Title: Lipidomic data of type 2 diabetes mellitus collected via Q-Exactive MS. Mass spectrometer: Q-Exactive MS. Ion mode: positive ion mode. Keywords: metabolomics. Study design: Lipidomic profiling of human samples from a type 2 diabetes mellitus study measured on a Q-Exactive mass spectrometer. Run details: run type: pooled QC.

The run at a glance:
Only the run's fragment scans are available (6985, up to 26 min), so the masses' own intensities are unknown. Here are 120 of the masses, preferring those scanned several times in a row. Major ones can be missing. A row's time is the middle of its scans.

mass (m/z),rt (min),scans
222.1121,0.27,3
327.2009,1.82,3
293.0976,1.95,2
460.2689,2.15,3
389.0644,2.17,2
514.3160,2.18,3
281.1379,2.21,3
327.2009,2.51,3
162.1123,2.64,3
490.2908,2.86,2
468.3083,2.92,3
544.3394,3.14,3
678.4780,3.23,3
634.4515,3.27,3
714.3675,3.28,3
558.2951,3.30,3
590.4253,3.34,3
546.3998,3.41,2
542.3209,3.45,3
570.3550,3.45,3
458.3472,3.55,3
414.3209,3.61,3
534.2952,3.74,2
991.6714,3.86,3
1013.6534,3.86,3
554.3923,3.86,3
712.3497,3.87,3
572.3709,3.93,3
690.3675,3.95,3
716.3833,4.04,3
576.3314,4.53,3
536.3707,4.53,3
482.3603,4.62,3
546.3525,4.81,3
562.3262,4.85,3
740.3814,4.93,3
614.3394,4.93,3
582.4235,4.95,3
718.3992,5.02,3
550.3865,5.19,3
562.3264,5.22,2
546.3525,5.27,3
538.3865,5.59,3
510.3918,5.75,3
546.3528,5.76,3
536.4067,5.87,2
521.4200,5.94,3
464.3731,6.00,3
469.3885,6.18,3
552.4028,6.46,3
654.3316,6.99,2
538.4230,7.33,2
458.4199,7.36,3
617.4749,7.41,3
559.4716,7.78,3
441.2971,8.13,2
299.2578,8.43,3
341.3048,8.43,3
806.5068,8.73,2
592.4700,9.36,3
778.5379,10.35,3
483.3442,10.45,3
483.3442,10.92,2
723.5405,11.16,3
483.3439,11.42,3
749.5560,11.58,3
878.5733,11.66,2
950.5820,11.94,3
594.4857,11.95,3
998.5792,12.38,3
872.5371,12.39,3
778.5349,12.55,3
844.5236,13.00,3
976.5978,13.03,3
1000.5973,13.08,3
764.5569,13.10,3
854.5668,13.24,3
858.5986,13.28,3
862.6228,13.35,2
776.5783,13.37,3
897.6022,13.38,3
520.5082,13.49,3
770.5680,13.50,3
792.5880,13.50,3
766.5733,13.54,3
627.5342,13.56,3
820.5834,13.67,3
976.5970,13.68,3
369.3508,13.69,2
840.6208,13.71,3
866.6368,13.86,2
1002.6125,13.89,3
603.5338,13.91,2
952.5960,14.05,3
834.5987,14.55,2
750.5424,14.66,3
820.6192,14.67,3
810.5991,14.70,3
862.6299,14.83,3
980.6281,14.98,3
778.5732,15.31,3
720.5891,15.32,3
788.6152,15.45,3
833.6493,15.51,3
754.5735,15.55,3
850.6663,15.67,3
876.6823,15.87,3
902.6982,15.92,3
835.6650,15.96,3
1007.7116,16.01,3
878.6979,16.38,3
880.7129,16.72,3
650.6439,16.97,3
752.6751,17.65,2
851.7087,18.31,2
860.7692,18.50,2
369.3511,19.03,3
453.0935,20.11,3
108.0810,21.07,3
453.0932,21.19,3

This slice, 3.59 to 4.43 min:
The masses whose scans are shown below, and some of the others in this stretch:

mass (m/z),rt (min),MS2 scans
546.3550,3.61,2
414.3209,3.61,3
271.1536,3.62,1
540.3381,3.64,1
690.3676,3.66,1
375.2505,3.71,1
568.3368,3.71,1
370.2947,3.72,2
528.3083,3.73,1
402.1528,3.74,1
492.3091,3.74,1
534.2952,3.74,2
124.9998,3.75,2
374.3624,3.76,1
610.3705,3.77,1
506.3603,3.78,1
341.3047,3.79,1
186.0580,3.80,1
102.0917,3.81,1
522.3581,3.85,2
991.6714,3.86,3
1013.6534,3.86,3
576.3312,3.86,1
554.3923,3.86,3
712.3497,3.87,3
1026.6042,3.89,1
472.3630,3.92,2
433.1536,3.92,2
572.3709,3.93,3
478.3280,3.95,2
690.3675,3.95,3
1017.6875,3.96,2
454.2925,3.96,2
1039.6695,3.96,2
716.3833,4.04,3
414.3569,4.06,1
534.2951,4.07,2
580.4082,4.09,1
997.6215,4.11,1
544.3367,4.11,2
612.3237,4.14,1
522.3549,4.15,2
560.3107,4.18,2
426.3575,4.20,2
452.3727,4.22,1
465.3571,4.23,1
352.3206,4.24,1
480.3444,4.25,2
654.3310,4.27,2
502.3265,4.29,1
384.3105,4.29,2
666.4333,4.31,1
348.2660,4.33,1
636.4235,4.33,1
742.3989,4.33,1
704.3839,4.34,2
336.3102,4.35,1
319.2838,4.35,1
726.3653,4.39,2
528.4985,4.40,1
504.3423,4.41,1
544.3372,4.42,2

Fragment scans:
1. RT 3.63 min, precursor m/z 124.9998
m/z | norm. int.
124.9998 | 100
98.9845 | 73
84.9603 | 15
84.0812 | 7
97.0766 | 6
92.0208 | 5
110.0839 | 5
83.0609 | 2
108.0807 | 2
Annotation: Best ion formula, uncertain: C2H6O4P+. Possibly formed in the source. Estimated probability 0.50.
Peaks:
  98.9845: H4O4P+ (C2H2 lost)
  124.9998: precursor

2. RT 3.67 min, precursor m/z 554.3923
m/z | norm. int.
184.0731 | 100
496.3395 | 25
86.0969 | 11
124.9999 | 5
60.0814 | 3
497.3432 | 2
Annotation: C26H57N3O7P+; most likely C26H53N2O7P as [M+NH4]+. No structure assigned. Estimated probability 0.70.
Peaks:
  86.0969: C5H12N+
  124.9999: C2H6O4P+
  496.3395: C24H51NO7P+ (C2H6N2 lost)

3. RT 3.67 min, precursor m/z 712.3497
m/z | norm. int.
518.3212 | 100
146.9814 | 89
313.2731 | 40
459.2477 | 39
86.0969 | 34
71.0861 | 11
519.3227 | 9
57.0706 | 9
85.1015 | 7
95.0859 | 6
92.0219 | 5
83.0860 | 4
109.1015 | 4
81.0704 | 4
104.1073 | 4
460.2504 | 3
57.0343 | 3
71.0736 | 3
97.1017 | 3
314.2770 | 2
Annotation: By mass alone: 95.0859 C7H11+, 86.0969 C5H12N+, 85.1015 C6H13+, 71.0861 C5H11+.

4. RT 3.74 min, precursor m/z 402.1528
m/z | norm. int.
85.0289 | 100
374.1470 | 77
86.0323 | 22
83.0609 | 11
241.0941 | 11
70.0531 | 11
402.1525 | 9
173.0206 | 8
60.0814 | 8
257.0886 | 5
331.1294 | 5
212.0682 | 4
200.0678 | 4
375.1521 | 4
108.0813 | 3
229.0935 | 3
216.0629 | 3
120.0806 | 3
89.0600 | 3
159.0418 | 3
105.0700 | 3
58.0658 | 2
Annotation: By mass alone: 85.0289 C4H5O2+, 83.0609 C4H7N2+, 60.0814 C3H10N+. Often a marker: 85.0289 (the acylcarnitine marker); isomers are possible.

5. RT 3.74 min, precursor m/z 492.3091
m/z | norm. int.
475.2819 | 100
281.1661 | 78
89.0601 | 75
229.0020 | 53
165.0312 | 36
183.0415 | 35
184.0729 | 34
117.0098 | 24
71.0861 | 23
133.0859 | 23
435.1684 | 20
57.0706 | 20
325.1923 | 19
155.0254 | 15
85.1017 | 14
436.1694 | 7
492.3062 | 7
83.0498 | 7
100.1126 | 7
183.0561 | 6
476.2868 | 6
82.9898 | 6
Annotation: By mass alone: 133.0859 C6H13O3+, 100.1126 C6H14N+, 89.0601 C4H9O2+, 85.1017 C6H13+, 83.0498 C5H7O+, 71.0861 C5H11+. Often a marker: 133.0859 (polyethylene glycol unit), 89.0601 (polyethylene glycol unit); isomers are possible.

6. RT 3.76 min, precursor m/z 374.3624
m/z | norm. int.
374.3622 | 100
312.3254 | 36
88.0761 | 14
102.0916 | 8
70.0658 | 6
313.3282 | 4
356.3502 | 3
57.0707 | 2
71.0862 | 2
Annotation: Ion formula C22H48NO3+; adduct and structure open.

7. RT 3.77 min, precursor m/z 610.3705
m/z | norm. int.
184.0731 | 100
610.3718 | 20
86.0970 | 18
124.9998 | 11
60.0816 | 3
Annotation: Tentatively the lipid PC 21:1;O2 (C29H56NO10P, [M+H]+). Estimated probability 0.97.
Peaks:
  86.0970: C5H12N+
  124.9998: C2H6O4P+
  184.0731: C5H15NO4P+
  610.3718: precursor

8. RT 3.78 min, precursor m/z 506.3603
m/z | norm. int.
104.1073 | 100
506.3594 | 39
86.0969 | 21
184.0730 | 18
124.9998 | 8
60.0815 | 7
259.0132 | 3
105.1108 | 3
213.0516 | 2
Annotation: Probably LPC O-18:2, C26H52NO6P, as [M+H]+. Estimated probability 0.78.
Peaks:
  60.0815: C3H10N+
  86.0969: C5H12N+
  104.1073: C5H14NO+
  124.9998: C2H6O4P+
  184.0730: C5H15NO4P+
  506.3594: precursor

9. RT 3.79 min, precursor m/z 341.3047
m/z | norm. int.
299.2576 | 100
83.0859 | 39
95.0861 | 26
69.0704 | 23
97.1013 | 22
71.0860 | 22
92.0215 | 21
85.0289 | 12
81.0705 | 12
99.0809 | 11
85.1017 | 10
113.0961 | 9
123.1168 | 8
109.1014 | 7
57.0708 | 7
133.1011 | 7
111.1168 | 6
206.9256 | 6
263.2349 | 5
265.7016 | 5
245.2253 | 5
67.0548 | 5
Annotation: Ion formula C21H41O3+; adduct and structure open. Possibly formed in the source. Estimated probability 0.99.
Peaks:
  57.0708: C4H9+
  67.0548: C5H7+
  69.0704: C5H9+
  71.0860: C5H11+
  81.0705: C6H9+
  83.0859: C6H11+
  85.0289: C4H5O2+
  85.1017: C6H13+
  95.0861: C7H11+
  97.1013: C7H13+
  99.0809: C6H11O+
  109.1014: C8H13+
  111.1168: C8H15+
  113.0961: C7H13O+
  123.1168: C9H15+
  133.1011: C10H13+

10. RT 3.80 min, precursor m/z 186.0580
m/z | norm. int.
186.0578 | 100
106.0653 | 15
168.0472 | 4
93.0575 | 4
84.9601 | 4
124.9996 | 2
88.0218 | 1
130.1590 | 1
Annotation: Best ion formula, uncertain: C8H12NO2S+. Estimated probability 0.62.
Peaks:
  88.0218: C3H6NS+ (C5H6O2 lost)
  93.0575: C6H7N+•
  106.0653: C7H8N+ (CH4O2S lost)
  168.0472: C8H10NOS+ (H2O lost)
  186.0578: precursor

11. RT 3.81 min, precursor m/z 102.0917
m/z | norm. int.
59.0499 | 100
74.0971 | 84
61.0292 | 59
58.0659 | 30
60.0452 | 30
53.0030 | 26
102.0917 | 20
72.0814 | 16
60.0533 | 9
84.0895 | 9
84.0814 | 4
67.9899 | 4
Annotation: Best ion formula, uncertain: C5H12NO+. Estimated probability 0.90.
Peaks:
  58.0659: C3H8N+ (C2H4O lost)
  59.0499: C3H7O+ (C2H5N lost)
  60.0452: C2H6NO+ (C3H6 lost)
  72.0814: C4H10N+ (CH2O lost)
  74.0971: C4H12N+ (CO lost)
  84.0814: C5H10N+ (H2O lost)
  102.0917: precursor

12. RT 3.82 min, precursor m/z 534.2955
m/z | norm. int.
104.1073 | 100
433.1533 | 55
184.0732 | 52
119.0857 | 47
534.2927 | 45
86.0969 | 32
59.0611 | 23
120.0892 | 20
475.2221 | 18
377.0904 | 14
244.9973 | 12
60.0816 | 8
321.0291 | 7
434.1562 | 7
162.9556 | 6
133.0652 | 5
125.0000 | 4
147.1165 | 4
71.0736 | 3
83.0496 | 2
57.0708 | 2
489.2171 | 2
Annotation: Probably LPC 16:0, C24H50NO7P, as [M+K]+. Estimated probability 0.73.
Peaks:
  60.0816: C3H10N+
  86.0969: C5H12N+
  104.1073: C5H14NO+
  119.0857: C9H11+
  133.0652: C9H9O+
  147.1165: C11H15+
  162.9556: C2H5KO4P+
  244.9973: C7H11KO5P+
  475.2221: C21H41KO7P+ (C3H9N lost)
  534.2927: precursor

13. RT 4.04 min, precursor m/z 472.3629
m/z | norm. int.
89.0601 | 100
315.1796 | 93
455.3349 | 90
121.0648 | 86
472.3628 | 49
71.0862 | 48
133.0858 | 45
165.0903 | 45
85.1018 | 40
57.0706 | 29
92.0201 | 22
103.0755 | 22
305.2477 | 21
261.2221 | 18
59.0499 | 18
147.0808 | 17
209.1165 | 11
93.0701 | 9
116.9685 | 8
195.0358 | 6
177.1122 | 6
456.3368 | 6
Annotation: C26H50NO6+; most likely C26H46O6 as [M+NH4]+. No structure assigned. Estimated probability 0.98. Likely class: Benzene and substituted derivatives.
Chance of each structure for C26H46O6 [M+NH4]+:
  CCCCCCCC(C)(C)c1ccc(OCCOCCOCCOCCOCCO)cc1 (in silico): 0.07
  CCCCCCCCCCc1ccc(OCCOCCOCCOCCOCCO)cc1 (in silico): 0.06
  none of these: 0.87
Peaks:
  57.0706: C4H9+
  59.0499: C3H7O+
  71.0862: C5H11+
  85.1018: C6H13+
  93.0701: C7H9+
  103.0755: C5H11O2+
  121.0648: C8H9O+
  147.0808: C10H11O+
  472.3628: precursor

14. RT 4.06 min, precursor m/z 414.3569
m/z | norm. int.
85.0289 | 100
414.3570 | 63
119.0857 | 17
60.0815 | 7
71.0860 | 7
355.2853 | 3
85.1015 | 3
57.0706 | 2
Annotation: CAR 17:0, C24H47NO4, [M+H]+; acylcarnitine by its class-specific fragments.
Peaks:
  60.0815: C3H10N+
  71.0860: C5H11+
  85.0289: C4H5O2+
  119.0857: C9H11+
  414.3570: precursor

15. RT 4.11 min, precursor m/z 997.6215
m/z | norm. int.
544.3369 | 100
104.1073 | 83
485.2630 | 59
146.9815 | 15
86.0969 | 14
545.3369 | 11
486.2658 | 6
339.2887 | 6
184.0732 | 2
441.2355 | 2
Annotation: By mass alone: 104.1073 C5H14NO+, 86.0969 C5H12N+. Often a marker: 104.1073 (choline); isomers are possible.

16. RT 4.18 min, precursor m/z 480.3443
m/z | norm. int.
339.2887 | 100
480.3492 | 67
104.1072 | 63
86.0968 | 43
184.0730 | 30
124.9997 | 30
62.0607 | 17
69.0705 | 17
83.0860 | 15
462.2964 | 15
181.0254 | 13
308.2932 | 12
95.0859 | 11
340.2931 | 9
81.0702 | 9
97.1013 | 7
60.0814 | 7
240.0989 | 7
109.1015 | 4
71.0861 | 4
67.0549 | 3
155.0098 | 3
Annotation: By mass alone: 104.1072 C5H14NO+, 97.1013 C7H13+, 95.0859 C7H11+, 86.0968 C5H12N+, 83.0860 C6H11+, 81.0702 C6H9+, 69.0705 C5H9+, 62.0607 C2H8NO+, 60.0814 C3H10N+. Often a marker: 104.1072 (choline); isomers are possible.

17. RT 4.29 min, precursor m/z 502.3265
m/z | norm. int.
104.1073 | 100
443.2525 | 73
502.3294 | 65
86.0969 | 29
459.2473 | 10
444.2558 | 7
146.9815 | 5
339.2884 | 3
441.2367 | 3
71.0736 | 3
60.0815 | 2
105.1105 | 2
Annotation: Ion formula C24H50NNaO6P+; adduct and structure open. Estimated probability 1.00. Likely class: Glycerophospholipids.
Peaks:
  86.0969: C5H12N+
  104.1073: C5H14NO+
  146.9815: C2H5NaO4P+
  502.3294: precursor

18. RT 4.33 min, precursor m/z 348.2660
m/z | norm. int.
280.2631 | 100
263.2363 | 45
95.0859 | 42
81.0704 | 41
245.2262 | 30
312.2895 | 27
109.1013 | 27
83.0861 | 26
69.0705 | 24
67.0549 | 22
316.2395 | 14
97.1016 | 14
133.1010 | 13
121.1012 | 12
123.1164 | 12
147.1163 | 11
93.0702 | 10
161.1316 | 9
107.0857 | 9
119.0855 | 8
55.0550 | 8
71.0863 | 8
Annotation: Best ion formula, uncertain: C19H39ClNO2+. This ion alone may not settle the call. Estimated probability 0.51.
Peaks:
  55.0550: C4H7+
  67.0549: C5H7+
  69.0705: C5H9+
  71.0863: C5H11+
  81.0704: C6H9+
  83.0861: C6H11+
  93.0702: C7H9+
  95.0859: C7H11+
  97.1016: C7H13+
  107.0857: C8H11+
  109.1013: C8H13+
  119.0855: C9H11+
  121.1012: C9H13+
  123.1164: C9H15+
  133.1010: C10H13+
  147.1163: C11H15+
  312.2895: C19H38NO2+ (HCl lost)

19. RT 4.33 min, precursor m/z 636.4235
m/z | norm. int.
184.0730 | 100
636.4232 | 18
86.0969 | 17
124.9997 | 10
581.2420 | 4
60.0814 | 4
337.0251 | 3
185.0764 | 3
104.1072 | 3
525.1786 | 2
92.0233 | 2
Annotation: Ion formula C32H63NO9P+; adduct and structure open. Estimated probability 0.99. Likely class: Glycerophospholipids.
Peaks:
  86.0969: C5H12N+
  124.9997: C2H6O4P+
  184.0730: C5H15NO4P+
  636.4232: precursor

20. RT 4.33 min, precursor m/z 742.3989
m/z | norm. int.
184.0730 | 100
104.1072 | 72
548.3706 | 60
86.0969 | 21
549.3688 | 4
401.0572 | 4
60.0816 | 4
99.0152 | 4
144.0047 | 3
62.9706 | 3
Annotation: By mass alone: 104.1072 C5H14NO+, 86.0969 C5H12N+. Often a marker: 104.1072 (choline); isomers are possible.

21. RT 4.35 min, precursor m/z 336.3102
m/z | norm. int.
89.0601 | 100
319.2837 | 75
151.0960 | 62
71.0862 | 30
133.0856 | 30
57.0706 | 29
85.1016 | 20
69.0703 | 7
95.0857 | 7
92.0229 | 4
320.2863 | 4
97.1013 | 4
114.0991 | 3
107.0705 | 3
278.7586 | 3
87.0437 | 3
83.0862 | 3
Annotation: [M+NH4]+ of C18H38O4; probably Triethylene Glycol Monododecyl Ether, CCCCCCCCCCCCOCCOCCOCCO or a near isomer. Estimated probability 0.78. Likely class: Organooxygen compounds.
Peaks:
  57.0706: C4H9+
  69.0703: C5H9+
  71.0862: C5H11+
  85.1016: C6H13+
  95.0857: C7H11+
  151.0960: C6H15O4+

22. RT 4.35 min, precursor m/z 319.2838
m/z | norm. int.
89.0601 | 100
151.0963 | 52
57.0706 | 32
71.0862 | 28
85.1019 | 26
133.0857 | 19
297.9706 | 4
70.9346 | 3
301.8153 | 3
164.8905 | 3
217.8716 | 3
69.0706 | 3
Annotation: Appears at about the same time as scan 21, and the two masses fit one molecule, C18H38O4, as [M+NH4]+ there and [M+H]+ here. Neutral formula C18H38O4 ([M+H]+); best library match Triethylene Glycol Monododecyl Ether, SMILES CCCCCCCCCCCCOCCOCCOCCO. Branching and double-bond position are not determined by this spectrum.
Peaks:
  57.0706: C4H9+
  71.0862: C5H11+
  85.1019: C6H13+
  151.0963: C6H15O4+

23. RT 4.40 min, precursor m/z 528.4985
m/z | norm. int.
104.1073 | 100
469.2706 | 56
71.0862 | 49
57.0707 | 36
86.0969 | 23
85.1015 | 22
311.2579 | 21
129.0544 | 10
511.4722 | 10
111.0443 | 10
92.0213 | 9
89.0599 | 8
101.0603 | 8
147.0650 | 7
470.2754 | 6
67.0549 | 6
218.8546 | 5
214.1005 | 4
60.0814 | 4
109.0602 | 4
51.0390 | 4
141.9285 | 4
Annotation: Best ion formula, uncertain: C32H66NO4+. This spectrum alone may not be enough to confirm it. Estimated probability 0.79.
Peaks:
  57.0707: C4H9+
  67.0549: C5H7+
  71.0862: C5H11+
  85.1015: C6H13+
  101.0603: C5H9O2+
  111.0443: C6H7O2+
  129.0544: C6H9O3+
  147.0650: C6H11O4+
  511.4722: C32H63O4+ (NH3 lost)

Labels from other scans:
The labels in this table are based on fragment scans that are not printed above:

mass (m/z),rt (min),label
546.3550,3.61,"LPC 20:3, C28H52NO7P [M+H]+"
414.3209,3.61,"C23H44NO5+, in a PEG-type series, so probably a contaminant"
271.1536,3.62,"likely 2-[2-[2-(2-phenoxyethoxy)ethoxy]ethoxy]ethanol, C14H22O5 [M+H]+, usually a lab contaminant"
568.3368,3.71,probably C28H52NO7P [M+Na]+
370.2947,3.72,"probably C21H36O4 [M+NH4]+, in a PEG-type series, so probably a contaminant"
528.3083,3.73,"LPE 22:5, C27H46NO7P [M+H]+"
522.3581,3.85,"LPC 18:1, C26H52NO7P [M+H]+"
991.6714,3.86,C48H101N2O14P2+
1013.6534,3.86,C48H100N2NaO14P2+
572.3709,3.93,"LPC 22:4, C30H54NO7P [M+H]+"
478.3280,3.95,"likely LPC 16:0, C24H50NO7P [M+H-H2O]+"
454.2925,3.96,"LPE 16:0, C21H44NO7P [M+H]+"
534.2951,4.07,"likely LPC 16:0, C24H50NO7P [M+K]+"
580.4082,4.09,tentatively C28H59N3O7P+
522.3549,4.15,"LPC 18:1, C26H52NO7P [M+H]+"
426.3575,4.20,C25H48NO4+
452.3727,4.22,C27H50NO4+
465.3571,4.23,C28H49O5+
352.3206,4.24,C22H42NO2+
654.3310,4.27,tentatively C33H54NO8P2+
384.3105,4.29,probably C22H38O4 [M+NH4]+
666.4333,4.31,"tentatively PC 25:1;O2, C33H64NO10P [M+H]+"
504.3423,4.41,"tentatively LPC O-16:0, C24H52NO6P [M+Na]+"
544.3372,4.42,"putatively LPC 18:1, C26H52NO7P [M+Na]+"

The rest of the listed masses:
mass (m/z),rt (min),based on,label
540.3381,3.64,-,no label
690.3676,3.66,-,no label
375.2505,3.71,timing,"probably [M+Na]+ of the molecule that gives 370.2947 (C21H36O4), in a PEG-type series, so probably a contaminant"
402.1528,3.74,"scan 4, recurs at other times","no label (perhaps background, or a peak's tail)"
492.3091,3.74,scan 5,no label
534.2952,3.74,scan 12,"likely LPC 16:0, C24H50NO7P [M+K]+"
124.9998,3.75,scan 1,tentatively C2H6O4P+
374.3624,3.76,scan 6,probably C22H48NO3+
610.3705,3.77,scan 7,"tentatively PC 21:1;O2, C29H56NO10P [M+H]+"
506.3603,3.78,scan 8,"likely LPC O-18:2, C26H52NO6P [M+H]+"
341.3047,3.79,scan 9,C21H41O3+
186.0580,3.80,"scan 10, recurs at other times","tentatively C8H12NO2S+ (perhaps background, or a peak's tail)"
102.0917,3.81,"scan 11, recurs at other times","tentatively C5H12NO+ (perhaps background, or a peak's tail)"
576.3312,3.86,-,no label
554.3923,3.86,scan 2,probably C26H53N2O7P [M+NH4]+
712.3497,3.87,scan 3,no label
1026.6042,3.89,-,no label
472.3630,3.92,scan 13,probably C26H46O6 [M+NH4]+
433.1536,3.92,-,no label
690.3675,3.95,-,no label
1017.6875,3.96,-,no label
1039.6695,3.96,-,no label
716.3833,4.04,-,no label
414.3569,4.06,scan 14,"CAR 17:0, C24H47NO4 [M+H]+"
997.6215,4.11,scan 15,no label
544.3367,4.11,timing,probably [M+Na]+ of the molecule that gives 522.3549 (LPC 18:1)
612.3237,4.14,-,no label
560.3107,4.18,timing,probably [M+K]+ of the molecule that gives 522.3549 (LPC 18:1)
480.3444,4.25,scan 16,no label
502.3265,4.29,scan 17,C24H50NNaO6P+
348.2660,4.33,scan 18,tentatively C19H39ClNO2+
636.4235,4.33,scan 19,C32H63NO9P+
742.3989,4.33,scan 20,no label
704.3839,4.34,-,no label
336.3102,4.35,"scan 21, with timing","probably [M+NH4]+ of the molecule that gives 319.2838 (putatively Triethylene Glycol Monododecyl Ether or an isomer), usually a lab contaminant"
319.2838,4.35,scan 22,"putatively Triethylene Glycol Monododecyl Ether or an isomer, C18H38O4 [M+H]+, usually a lab contaminant"
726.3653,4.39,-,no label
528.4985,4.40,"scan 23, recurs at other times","tentatively C32H66NO4+ (perhaps background, or a peak's tail)"

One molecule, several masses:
- At 3.72 min, 2 masses probably come from one molecule, C21H36O4, in a PEG-type series, so probably a contaminant: 370.2947 [M+NH4]+ and 375.2505 [M+Na]+.
- At 4.15 min, 3 masses probably come from one molecule, LPC 18:1 (C26H52NO7P): 522.3549 [M+H]+, 544.3367 [M+Na]+ and 560.3107 [M+K]+.
- At 4.35 min, 2 masses probably come from one molecule, putatively Triethylene Glycol Monododecyl Ether or an isomer (C18H38O4), usually a lab contaminant: 319.2838 [M+H]+ and 336.3102 [M+NH4]+.